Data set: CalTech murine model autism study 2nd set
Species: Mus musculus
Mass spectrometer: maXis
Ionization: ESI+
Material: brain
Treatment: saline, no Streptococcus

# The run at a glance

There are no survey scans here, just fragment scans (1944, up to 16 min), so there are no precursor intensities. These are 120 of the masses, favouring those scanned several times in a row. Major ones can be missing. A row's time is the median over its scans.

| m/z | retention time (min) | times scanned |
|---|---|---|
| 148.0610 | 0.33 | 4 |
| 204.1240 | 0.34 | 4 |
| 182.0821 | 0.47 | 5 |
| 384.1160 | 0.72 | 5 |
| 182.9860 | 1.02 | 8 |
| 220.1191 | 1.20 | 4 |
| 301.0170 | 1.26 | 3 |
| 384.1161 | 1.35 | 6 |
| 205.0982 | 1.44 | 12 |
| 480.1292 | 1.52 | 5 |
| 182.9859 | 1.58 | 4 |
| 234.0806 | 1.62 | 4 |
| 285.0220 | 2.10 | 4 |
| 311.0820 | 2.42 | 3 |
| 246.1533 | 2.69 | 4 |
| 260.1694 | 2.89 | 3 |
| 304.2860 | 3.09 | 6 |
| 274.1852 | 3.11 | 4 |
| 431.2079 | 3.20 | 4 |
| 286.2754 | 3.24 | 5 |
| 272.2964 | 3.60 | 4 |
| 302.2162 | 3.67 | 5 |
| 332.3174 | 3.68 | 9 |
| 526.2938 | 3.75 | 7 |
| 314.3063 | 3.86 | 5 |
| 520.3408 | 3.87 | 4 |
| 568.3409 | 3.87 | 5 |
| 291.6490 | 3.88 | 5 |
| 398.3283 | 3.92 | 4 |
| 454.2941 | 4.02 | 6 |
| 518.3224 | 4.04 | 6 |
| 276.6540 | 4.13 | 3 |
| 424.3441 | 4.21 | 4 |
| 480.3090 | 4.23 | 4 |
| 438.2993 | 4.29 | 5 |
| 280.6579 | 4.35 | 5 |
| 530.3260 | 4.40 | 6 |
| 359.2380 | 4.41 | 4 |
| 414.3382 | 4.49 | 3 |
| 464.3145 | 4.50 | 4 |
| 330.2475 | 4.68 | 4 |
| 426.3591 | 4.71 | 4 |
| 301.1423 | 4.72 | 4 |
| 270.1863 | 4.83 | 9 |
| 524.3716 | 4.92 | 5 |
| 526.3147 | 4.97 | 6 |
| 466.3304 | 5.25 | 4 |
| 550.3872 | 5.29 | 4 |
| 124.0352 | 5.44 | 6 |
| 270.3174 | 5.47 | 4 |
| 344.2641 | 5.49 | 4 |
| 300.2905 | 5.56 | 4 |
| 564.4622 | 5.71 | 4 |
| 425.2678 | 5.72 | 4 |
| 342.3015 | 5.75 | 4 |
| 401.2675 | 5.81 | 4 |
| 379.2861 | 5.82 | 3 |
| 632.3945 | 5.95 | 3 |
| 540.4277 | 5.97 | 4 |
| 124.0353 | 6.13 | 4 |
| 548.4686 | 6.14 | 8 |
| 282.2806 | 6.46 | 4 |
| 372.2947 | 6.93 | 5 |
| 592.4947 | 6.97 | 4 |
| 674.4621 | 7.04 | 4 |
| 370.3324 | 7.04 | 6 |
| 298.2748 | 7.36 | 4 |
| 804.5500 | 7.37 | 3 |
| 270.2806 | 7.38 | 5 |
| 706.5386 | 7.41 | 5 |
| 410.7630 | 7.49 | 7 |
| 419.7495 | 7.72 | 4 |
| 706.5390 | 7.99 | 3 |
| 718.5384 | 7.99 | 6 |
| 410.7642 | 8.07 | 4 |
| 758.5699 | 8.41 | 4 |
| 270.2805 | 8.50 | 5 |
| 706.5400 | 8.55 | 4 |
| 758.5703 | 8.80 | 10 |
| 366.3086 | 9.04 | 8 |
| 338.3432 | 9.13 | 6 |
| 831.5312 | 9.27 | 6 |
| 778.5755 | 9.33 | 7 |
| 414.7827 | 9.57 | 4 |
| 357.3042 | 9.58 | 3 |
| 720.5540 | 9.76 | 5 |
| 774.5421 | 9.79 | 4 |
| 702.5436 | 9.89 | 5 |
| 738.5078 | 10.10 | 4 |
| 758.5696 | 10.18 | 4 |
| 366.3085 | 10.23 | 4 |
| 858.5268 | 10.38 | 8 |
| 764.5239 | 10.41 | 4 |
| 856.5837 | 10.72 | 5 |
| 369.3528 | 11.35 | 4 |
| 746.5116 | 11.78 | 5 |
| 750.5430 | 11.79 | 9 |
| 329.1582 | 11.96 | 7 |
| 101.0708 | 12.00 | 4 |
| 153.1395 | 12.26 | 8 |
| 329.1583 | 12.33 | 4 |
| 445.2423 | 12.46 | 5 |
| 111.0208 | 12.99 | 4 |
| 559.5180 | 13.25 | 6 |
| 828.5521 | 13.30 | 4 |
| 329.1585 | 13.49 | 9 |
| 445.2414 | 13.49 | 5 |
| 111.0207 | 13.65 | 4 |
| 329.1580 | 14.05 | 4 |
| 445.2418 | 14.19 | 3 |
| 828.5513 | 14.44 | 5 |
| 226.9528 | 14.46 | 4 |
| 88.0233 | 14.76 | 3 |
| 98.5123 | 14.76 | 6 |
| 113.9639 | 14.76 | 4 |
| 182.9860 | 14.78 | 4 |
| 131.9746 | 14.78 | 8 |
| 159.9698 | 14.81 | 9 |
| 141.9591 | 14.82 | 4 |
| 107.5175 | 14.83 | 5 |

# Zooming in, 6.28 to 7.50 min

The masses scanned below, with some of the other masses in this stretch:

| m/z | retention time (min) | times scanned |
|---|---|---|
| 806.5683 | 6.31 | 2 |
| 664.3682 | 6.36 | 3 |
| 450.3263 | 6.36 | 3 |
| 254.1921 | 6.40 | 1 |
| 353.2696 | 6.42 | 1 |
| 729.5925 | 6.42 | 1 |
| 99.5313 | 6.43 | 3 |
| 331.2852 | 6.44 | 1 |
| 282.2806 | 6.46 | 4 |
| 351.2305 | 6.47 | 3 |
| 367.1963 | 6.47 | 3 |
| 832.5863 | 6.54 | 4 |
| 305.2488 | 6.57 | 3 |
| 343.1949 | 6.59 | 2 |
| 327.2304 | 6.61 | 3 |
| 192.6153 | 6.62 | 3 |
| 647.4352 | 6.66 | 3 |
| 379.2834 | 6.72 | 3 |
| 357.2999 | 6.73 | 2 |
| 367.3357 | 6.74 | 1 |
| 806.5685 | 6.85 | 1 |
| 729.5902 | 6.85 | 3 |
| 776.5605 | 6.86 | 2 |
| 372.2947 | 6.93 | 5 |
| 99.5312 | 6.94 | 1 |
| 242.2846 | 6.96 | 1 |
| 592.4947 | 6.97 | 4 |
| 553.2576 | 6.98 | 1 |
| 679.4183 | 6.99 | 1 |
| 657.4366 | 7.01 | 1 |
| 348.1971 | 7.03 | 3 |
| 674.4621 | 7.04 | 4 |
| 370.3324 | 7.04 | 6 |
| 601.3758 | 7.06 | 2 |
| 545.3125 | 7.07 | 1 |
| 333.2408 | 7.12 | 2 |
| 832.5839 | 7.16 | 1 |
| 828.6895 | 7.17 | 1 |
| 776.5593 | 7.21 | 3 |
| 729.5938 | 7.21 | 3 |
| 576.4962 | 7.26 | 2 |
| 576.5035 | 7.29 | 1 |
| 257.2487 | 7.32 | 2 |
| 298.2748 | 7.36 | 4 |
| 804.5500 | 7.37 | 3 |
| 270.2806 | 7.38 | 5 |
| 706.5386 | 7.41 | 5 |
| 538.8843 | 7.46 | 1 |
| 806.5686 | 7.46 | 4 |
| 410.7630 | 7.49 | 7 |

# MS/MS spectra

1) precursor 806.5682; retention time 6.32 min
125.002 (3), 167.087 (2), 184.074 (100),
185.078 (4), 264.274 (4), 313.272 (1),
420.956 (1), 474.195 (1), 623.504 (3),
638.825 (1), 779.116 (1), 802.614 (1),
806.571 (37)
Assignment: phosphatidylcholine; PC 38:6; C46H80NO8P; [M+H]+.
Peaks: 806.571 = C46H81NO8P+ precursor; 184.074 = C5H15NO4P+

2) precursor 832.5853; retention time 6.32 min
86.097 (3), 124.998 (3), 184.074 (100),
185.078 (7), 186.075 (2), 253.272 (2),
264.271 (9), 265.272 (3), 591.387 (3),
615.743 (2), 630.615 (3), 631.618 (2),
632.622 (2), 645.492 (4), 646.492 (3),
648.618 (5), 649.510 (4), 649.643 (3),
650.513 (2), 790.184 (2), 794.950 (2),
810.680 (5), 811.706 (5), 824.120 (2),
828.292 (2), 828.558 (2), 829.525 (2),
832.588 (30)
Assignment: phosphatidylcholine; PC 40:7; C48H82NO8P; [M+H]+.
Peaks: 832.588 = C48H83NO8P+ precursor; 184.074 = C5H15NO4P+

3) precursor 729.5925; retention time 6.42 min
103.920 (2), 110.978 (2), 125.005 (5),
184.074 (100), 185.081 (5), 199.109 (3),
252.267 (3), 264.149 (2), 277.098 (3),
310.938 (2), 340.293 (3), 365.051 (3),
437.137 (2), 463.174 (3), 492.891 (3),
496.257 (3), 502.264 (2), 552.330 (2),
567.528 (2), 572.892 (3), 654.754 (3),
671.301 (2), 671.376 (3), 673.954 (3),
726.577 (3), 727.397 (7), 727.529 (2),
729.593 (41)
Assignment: Level 3: SM 36:2;O2 | C41H81N2O6P | [M+H]+. Only the total of carbons and double bonds is known.
Peaks: 729.593 = C41H82N2O6P+ precursor; 184.074 = C5H15NO4P+

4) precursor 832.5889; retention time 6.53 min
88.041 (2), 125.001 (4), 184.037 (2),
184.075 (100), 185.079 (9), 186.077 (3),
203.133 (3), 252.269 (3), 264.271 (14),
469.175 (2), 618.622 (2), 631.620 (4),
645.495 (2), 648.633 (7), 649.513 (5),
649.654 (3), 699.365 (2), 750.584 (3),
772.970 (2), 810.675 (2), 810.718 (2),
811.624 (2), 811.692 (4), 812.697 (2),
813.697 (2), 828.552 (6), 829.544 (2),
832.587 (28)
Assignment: phosphatidylcholine; PC 40:7; C48H82NO8P; [M+H]+.
Peaks: 832.587 = C48H83NO8P+ precursor; 631.620 = C46H79+; 184.075 = C12H10NO+; 125.001 = C2H6O4P+

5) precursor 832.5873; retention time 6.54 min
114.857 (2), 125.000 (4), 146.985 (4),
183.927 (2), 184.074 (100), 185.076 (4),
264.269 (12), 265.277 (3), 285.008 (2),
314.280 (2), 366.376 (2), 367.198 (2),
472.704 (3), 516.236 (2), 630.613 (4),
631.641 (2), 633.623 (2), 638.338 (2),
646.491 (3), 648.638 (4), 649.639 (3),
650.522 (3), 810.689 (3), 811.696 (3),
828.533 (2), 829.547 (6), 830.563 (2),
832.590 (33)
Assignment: Ion C48H83NO8P+, likely [M+H]+ of C48H82NO8P; structure open. Likely class: Glycerophospholipids.
Peaks: 832.590 = C48H83NO8P+ precursor; 264.269 = C18H34N+; 184.074 = C5H15NO4P+; 125.000 = C2H6O4P+

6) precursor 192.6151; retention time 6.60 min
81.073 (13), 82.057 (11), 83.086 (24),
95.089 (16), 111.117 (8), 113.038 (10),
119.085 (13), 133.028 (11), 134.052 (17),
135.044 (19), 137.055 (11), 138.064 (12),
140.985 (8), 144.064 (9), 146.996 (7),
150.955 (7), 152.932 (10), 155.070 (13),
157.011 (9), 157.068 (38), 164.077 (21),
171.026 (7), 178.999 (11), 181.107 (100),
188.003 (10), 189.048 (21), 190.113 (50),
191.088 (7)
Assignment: No formula scored well. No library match.

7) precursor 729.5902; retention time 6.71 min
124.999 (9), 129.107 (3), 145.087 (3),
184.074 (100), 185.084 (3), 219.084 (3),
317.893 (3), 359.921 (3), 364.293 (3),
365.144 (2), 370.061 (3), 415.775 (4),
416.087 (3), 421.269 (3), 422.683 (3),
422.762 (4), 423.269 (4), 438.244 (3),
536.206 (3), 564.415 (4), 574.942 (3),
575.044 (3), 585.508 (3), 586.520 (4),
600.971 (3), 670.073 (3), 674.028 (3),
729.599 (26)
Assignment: SM 36:2;O2, C41H81N2O6P, [M+H]+; sphingomyelin by its class-specific fragments.
Peaks: 729.599 = C41H82N2O6P+ precursor; 184.074 = C5H15NO4P+; 124.999 = C4HN2O3+

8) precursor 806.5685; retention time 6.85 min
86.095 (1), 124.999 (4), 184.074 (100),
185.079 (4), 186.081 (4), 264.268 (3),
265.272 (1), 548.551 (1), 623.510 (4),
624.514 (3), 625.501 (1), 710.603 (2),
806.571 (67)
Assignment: PC 38:6, C46H80NO8P, [M+H]+; phosphatidylcholine by its class-specific fragments.
Peaks: 806.571 = C46H81NO8P+ precursor; 184.074 = C5H15NO4P+

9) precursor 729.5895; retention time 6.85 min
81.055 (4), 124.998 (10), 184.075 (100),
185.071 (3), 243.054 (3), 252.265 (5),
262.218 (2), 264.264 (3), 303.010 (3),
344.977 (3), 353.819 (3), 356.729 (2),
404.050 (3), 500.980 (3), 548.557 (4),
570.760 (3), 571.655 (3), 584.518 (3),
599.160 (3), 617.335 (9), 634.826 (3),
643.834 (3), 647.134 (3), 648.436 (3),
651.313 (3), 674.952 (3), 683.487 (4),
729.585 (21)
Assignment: Ion C41H82N2O6P+, likely [M+H]+ of C41H81N2O6P; structure open.
Peaks: 729.585 = C41H82N2O6P+ precursor; 184.075 = C12H10NO+; 124.998 = C4HN2O3+

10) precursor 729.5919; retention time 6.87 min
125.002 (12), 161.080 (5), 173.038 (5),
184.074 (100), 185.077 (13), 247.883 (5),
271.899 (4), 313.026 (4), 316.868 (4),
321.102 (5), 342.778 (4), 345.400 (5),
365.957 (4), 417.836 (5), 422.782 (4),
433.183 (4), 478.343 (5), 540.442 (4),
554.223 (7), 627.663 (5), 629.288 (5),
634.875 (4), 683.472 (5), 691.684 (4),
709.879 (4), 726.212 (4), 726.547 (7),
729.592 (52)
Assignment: [M+H]+ of SM 36:2;O2, C41H81N2O6P (rule-based lipid annotation).
Peaks: 729.592 = C41H82N2O6P+ precursor; 184.074 = C5H15NO4P+

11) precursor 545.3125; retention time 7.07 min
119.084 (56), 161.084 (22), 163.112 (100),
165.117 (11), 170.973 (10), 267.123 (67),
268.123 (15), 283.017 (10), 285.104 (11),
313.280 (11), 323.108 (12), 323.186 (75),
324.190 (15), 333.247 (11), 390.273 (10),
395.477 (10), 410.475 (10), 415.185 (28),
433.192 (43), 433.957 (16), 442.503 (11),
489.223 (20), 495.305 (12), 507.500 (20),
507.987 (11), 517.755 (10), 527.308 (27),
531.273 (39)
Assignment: Ion formula probably C31H45O8+.

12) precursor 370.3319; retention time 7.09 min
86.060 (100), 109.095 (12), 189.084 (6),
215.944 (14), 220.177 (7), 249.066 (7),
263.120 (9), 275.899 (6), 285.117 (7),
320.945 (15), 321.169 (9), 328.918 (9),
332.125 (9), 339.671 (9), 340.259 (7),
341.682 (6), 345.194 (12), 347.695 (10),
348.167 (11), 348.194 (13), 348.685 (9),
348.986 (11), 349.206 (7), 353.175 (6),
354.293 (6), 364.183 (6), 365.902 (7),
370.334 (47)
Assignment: The ion is C22H44NO3+.
Peaks: 370.334 = C22H44NO3+ precursor; 86.060 = C4H8NO+

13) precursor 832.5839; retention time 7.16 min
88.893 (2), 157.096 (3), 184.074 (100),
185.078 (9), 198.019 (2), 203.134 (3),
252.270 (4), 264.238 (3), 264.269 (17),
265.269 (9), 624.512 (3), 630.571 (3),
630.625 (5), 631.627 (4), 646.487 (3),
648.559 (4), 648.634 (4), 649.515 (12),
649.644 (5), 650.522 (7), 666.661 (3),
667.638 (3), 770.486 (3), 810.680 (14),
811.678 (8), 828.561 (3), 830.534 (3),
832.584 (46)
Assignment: Fragments are those of a phosphatidylcholine. Mass fits PC 40:7, C48H82NO8P, as [M+H]+. Only the total of carbons and double bonds is known.
Peaks: 832.584 = C48H83NO8P+ precursor; 649.515 = C36H74O7P+; 264.269 = C18H34N+; 184.074 = C5H15NO4P+

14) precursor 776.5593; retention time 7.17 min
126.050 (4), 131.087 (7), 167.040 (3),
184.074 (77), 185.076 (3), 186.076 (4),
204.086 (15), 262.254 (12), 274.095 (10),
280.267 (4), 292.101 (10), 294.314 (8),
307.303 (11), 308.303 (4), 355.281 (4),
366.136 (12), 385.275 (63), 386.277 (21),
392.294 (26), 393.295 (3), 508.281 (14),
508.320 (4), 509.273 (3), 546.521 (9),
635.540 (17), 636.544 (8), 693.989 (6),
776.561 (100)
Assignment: The ion is C45H79NO7P+.
Peaks: 776.561 = C45H79NO7P+ precursor; 508.320 = C28H47NO5P+; 508.281 = C27H43NO6P+; 385.275 = C25H37O3+; 262.254 = C18H32N+; 184.074 = C5H15NO4P+

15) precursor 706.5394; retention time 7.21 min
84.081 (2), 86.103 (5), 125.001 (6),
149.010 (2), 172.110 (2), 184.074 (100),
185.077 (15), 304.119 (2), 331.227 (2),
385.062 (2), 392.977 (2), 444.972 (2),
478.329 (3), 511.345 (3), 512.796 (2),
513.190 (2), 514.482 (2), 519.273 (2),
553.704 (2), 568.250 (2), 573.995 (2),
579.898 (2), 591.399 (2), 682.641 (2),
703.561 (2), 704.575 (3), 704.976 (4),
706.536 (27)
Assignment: phosphatidylcholine; PC 30:0; C38H76NO8P; [M+H]+.
Peaks: 706.536 = C38H77NO8P+ precursor; 184.074 = C5H15NO4P+

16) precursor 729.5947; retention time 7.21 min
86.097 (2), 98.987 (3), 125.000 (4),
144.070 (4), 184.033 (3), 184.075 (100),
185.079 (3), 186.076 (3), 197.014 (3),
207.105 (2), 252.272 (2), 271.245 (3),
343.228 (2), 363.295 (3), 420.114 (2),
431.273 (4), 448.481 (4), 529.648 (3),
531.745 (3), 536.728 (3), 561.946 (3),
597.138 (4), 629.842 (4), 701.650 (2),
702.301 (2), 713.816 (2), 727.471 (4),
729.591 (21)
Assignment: Fragments are those of a sphingomyelin. Mass fits SM 36:2;O2, C41H81N2O6P, as [M+H]+.
Peaks: 729.591 = C41H82N2O6P+ precursor; 125.000 = C2H6O4P+

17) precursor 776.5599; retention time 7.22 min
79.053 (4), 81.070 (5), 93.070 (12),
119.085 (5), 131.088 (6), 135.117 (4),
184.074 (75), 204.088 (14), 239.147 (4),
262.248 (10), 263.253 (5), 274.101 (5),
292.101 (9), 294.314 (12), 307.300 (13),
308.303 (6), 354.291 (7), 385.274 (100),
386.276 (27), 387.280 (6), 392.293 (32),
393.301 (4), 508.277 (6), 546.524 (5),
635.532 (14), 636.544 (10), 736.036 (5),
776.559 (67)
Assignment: The ion is C45H79NO7P+.
Peaks: 776.559 = C45H79NO7P+ precursor; 546.524 = C36H68NO2+; 393.301 = C24H41O4+; 392.293 = C20H43NO4P+; 385.274 = C25H37O3+; 307.300 = C21H39O+; 184.074 = C5H15NO4P+; 135.117 = C10H15+; 93.070 = C7H9+; 81.070 = C6H9+; 79.053 = C6H7+

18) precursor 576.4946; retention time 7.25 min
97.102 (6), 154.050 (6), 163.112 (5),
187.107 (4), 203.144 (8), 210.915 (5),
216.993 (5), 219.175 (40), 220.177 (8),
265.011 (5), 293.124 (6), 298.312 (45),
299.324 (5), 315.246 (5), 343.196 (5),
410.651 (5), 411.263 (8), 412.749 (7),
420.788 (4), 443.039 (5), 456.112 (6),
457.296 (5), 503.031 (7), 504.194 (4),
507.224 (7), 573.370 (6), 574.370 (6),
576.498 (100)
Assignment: Fragments with one fitting formula: 163.112 C11H15O+, 154.050 C7H8NO3+, 97.102 C7H13+. No formula scored well. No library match.

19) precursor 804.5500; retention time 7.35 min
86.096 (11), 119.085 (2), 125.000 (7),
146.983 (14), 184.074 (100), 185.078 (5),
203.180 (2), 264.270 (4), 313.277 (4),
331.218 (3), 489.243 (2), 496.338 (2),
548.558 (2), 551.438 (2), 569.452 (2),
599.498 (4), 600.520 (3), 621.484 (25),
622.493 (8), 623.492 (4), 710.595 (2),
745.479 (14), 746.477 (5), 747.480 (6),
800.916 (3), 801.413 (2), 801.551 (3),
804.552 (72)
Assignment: [M+H]+ of PC 38:7, C46H78NO8P.
Peaks: 804.552 = C46H79NO8P+ precursor; 746.477 = C42H69NO8P+; 745.479 = C43H70O8P+; 621.484 = C34H70O7P+; 184.074 = C5H15NO4P+; 125.000 = C2H6O4P+; 86.096 = C5H12N+

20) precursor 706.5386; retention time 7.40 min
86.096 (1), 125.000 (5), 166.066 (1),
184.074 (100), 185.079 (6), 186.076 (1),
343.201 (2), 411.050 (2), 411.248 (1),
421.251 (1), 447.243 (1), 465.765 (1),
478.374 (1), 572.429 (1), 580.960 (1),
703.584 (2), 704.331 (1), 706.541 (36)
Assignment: [M+H]+ of PC 30:0, C38H76NO8P (rule-based lipid annotation).
Peaks: 706.541 = C38H77NO8P+ precursor; 184.074 = C5H15NO4P+; 125.000 = C2H6O4P+

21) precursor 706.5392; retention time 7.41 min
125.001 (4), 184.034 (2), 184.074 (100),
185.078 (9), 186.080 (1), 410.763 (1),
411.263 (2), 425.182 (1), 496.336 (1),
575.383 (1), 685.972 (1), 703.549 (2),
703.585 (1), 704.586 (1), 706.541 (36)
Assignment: Lipid: PC 30:0 (C38H76NO8P, [M+H]+).
Peaks: 706.541 = C38H77NO8P+ precursor; 184.074 = C5H15NO4P+; 125.001 = C2H6O4P+

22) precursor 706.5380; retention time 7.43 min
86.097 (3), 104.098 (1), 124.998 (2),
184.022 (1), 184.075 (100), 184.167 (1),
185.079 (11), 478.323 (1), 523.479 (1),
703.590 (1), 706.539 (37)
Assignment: Fragments are those of a phosphatidylcholine. Mass fits PC 30:0, C38H76NO8P, as [M+H]+.
Peaks: 706.539 = C38H77NO8P+ precursor; 184.075 = C5H15NO4P+

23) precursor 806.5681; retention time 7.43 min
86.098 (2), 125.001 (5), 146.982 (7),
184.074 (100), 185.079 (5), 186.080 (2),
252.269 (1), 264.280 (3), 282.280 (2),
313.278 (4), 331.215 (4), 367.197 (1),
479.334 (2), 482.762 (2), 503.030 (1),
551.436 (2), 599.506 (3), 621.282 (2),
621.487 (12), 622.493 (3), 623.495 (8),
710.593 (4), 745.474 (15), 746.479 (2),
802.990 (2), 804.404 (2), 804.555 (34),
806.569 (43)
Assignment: Ion C46H81NO8P+, likely [M+H]+ of C46H80NO8P; structure open.
Peaks: 806.569 = C46H81NO8P+ precursor; 184.074 = C5H15NO4P+; 125.001 = C2H6O4P+

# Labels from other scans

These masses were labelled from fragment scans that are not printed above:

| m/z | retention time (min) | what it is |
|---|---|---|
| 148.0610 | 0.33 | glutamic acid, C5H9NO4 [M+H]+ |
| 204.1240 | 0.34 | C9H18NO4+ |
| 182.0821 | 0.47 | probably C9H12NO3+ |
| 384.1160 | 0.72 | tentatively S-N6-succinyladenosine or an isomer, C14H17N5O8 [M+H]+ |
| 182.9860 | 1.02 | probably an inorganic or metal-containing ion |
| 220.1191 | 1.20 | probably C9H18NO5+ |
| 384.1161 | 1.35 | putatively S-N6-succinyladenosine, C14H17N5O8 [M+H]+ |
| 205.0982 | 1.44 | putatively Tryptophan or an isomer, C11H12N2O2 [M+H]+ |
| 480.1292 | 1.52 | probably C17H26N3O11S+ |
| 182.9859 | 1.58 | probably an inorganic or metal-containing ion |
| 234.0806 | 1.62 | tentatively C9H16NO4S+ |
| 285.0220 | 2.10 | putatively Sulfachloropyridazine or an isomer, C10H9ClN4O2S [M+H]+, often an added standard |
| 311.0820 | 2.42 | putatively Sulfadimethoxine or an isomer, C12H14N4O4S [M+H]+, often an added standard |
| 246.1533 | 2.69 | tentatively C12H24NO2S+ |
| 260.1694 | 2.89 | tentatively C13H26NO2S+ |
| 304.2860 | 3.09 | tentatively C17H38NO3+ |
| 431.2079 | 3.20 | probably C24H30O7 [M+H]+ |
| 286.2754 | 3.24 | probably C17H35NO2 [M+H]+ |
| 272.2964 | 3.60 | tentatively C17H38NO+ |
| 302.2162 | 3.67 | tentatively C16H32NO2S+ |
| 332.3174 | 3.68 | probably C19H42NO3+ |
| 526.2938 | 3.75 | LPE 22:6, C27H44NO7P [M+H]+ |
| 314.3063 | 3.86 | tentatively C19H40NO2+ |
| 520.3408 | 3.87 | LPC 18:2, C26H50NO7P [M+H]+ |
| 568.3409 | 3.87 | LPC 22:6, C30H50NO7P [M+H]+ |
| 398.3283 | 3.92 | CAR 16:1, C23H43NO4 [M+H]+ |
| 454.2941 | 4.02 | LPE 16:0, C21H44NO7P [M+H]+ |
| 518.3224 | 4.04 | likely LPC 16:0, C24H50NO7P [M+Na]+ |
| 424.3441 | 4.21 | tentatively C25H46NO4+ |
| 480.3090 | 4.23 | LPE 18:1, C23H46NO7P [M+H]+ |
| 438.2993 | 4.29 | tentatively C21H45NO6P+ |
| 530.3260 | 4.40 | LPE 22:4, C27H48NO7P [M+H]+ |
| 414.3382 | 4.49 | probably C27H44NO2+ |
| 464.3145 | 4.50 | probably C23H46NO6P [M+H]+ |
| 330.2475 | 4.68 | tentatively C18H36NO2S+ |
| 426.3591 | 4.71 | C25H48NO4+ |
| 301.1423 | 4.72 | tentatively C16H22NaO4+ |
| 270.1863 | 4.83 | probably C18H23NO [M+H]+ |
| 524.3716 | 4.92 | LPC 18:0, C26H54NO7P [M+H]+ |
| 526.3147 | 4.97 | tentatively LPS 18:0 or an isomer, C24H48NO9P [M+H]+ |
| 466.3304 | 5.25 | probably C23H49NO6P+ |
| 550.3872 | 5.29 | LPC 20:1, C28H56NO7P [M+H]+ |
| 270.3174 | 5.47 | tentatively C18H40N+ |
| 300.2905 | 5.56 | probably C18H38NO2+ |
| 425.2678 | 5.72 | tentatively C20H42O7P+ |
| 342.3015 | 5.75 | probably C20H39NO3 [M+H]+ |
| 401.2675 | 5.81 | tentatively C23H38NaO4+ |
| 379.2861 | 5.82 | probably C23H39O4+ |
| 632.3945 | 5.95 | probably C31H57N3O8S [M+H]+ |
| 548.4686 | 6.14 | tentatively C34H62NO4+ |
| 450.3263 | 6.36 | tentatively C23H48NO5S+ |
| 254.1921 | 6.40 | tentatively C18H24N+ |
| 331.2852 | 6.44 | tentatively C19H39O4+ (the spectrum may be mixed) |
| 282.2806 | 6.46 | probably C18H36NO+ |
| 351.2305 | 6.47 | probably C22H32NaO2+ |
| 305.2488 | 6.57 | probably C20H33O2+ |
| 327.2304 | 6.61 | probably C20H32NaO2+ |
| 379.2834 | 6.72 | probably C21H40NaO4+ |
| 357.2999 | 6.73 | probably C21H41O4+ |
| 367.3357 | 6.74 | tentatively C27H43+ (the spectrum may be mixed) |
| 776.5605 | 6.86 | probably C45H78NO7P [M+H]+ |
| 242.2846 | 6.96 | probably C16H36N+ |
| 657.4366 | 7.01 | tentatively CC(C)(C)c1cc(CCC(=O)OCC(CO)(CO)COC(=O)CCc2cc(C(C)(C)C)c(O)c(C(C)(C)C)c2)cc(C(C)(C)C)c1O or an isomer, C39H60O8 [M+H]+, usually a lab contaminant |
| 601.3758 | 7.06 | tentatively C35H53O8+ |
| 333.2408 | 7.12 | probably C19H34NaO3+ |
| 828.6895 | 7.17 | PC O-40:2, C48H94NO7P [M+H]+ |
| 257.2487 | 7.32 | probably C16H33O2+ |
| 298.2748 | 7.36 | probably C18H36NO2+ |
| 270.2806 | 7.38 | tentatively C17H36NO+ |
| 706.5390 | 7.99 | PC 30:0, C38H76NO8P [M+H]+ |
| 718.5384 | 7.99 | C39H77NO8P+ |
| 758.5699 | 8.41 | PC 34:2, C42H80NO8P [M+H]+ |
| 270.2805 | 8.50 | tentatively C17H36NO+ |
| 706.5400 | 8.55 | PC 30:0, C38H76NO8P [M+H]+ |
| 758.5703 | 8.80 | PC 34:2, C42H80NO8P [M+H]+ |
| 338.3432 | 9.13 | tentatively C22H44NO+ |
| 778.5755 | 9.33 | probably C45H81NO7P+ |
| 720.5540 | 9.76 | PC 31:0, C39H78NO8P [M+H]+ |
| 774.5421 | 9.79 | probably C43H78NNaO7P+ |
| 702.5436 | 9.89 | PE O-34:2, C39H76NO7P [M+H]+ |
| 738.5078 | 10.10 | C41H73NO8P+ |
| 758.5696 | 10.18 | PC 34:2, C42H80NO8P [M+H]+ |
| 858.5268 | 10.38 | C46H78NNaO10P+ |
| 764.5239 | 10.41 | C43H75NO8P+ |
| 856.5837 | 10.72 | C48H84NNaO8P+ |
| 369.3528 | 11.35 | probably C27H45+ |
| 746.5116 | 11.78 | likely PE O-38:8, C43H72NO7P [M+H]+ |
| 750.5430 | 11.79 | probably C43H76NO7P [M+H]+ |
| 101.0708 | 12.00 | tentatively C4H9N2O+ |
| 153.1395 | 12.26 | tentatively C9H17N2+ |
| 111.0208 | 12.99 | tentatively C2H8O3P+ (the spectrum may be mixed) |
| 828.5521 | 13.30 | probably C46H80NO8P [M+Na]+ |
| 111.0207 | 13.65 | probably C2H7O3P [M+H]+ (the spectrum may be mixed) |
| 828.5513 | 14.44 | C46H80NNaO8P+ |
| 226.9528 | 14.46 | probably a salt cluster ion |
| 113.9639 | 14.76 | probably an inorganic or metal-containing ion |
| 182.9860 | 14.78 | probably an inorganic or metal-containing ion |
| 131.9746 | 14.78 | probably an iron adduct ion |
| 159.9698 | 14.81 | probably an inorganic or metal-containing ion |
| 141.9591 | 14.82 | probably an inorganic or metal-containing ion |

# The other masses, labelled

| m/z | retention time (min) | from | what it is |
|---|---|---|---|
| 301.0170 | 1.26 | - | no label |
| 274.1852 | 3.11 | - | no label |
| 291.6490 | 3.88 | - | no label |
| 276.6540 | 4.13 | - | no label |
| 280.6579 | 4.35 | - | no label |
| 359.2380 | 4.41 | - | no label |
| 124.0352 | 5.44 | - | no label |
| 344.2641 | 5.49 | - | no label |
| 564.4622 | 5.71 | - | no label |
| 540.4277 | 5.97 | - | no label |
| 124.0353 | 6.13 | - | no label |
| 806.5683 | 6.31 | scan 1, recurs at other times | PC 38:6, C46H80NO8P [M+H]+ (perhaps background, or a peak's tail) |
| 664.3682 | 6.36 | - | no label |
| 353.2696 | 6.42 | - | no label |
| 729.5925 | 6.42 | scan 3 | SM 36:2;O2, C41H81N2O6P [M+H]+ |
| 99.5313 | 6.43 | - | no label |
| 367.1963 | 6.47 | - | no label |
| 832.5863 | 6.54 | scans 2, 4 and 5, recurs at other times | PC 40:7, C48H82NO8P [M+H]+ (perhaps background, or a peak's tail) |
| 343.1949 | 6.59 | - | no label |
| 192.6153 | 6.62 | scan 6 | no label |
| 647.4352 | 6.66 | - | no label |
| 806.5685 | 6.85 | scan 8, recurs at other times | PC 38:6, C46H80NO8P [M+H]+ (perhaps background, or a peak's tail) |
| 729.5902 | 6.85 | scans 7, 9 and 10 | SM 36:2;O2, C41H81N2O6P [M+H]+ |
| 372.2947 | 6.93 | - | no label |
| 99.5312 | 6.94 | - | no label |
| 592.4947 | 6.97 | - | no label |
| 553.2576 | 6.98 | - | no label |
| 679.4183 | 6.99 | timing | probably [M+Na]+ of the molecule that gives 657.4366 (C39H60O8), usually a lab contaminant |
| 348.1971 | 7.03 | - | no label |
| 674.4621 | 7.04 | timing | probably [M+NH4]+ of the molecule that gives 657.4366 (C39H60O8), usually a lab contaminant |
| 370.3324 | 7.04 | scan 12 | C22H44NO3+ |
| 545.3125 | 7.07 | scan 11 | tentatively C31H45O8+ |
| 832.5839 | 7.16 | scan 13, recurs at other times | PC 40:7, C48H82NO8P [M+H]+ (perhaps background, or a peak's tail) |
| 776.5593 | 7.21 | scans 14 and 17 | C45H79NO7P+ |
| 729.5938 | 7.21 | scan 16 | SM 36:2;O2, C41H81N2O6P [M+H]+ |
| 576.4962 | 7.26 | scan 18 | no label |
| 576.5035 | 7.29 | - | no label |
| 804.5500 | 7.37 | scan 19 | PC 38:7, C46H78NO8P [M+H]+ |
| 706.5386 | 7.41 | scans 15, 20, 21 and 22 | PC 30:0, C38H76NO8P [M+H]+ |
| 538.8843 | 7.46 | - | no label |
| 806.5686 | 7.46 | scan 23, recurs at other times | probably C46H80NO8P [M+H]+ (perhaps background, or a peak's tail) |
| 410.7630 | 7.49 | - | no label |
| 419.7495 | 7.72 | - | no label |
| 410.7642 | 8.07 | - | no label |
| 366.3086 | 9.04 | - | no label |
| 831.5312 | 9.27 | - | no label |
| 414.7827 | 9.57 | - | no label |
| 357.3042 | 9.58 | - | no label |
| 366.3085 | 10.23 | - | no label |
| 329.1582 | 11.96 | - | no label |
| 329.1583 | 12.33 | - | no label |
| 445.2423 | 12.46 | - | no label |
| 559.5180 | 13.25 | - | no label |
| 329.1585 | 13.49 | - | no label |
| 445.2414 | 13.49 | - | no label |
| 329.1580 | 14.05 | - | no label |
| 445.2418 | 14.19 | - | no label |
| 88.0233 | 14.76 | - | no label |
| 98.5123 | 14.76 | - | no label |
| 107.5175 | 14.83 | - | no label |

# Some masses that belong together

- At 7.01 min, 3 masses probably come from one molecule, tentatively CC(C)(C)c1cc(CCC(=O)OCC(CO)(CO)COC(=O)CCc2cc(C(C)(C)C)c(O)c(C(C)(C)C)c2)cc(C(C)(C)C)c1O or an isomer (C39H60O8), usually a lab contaminant: 657.4366 [M+H]+, 679.4183 [M+Na]+ and 674.4621 [M+NH4]+.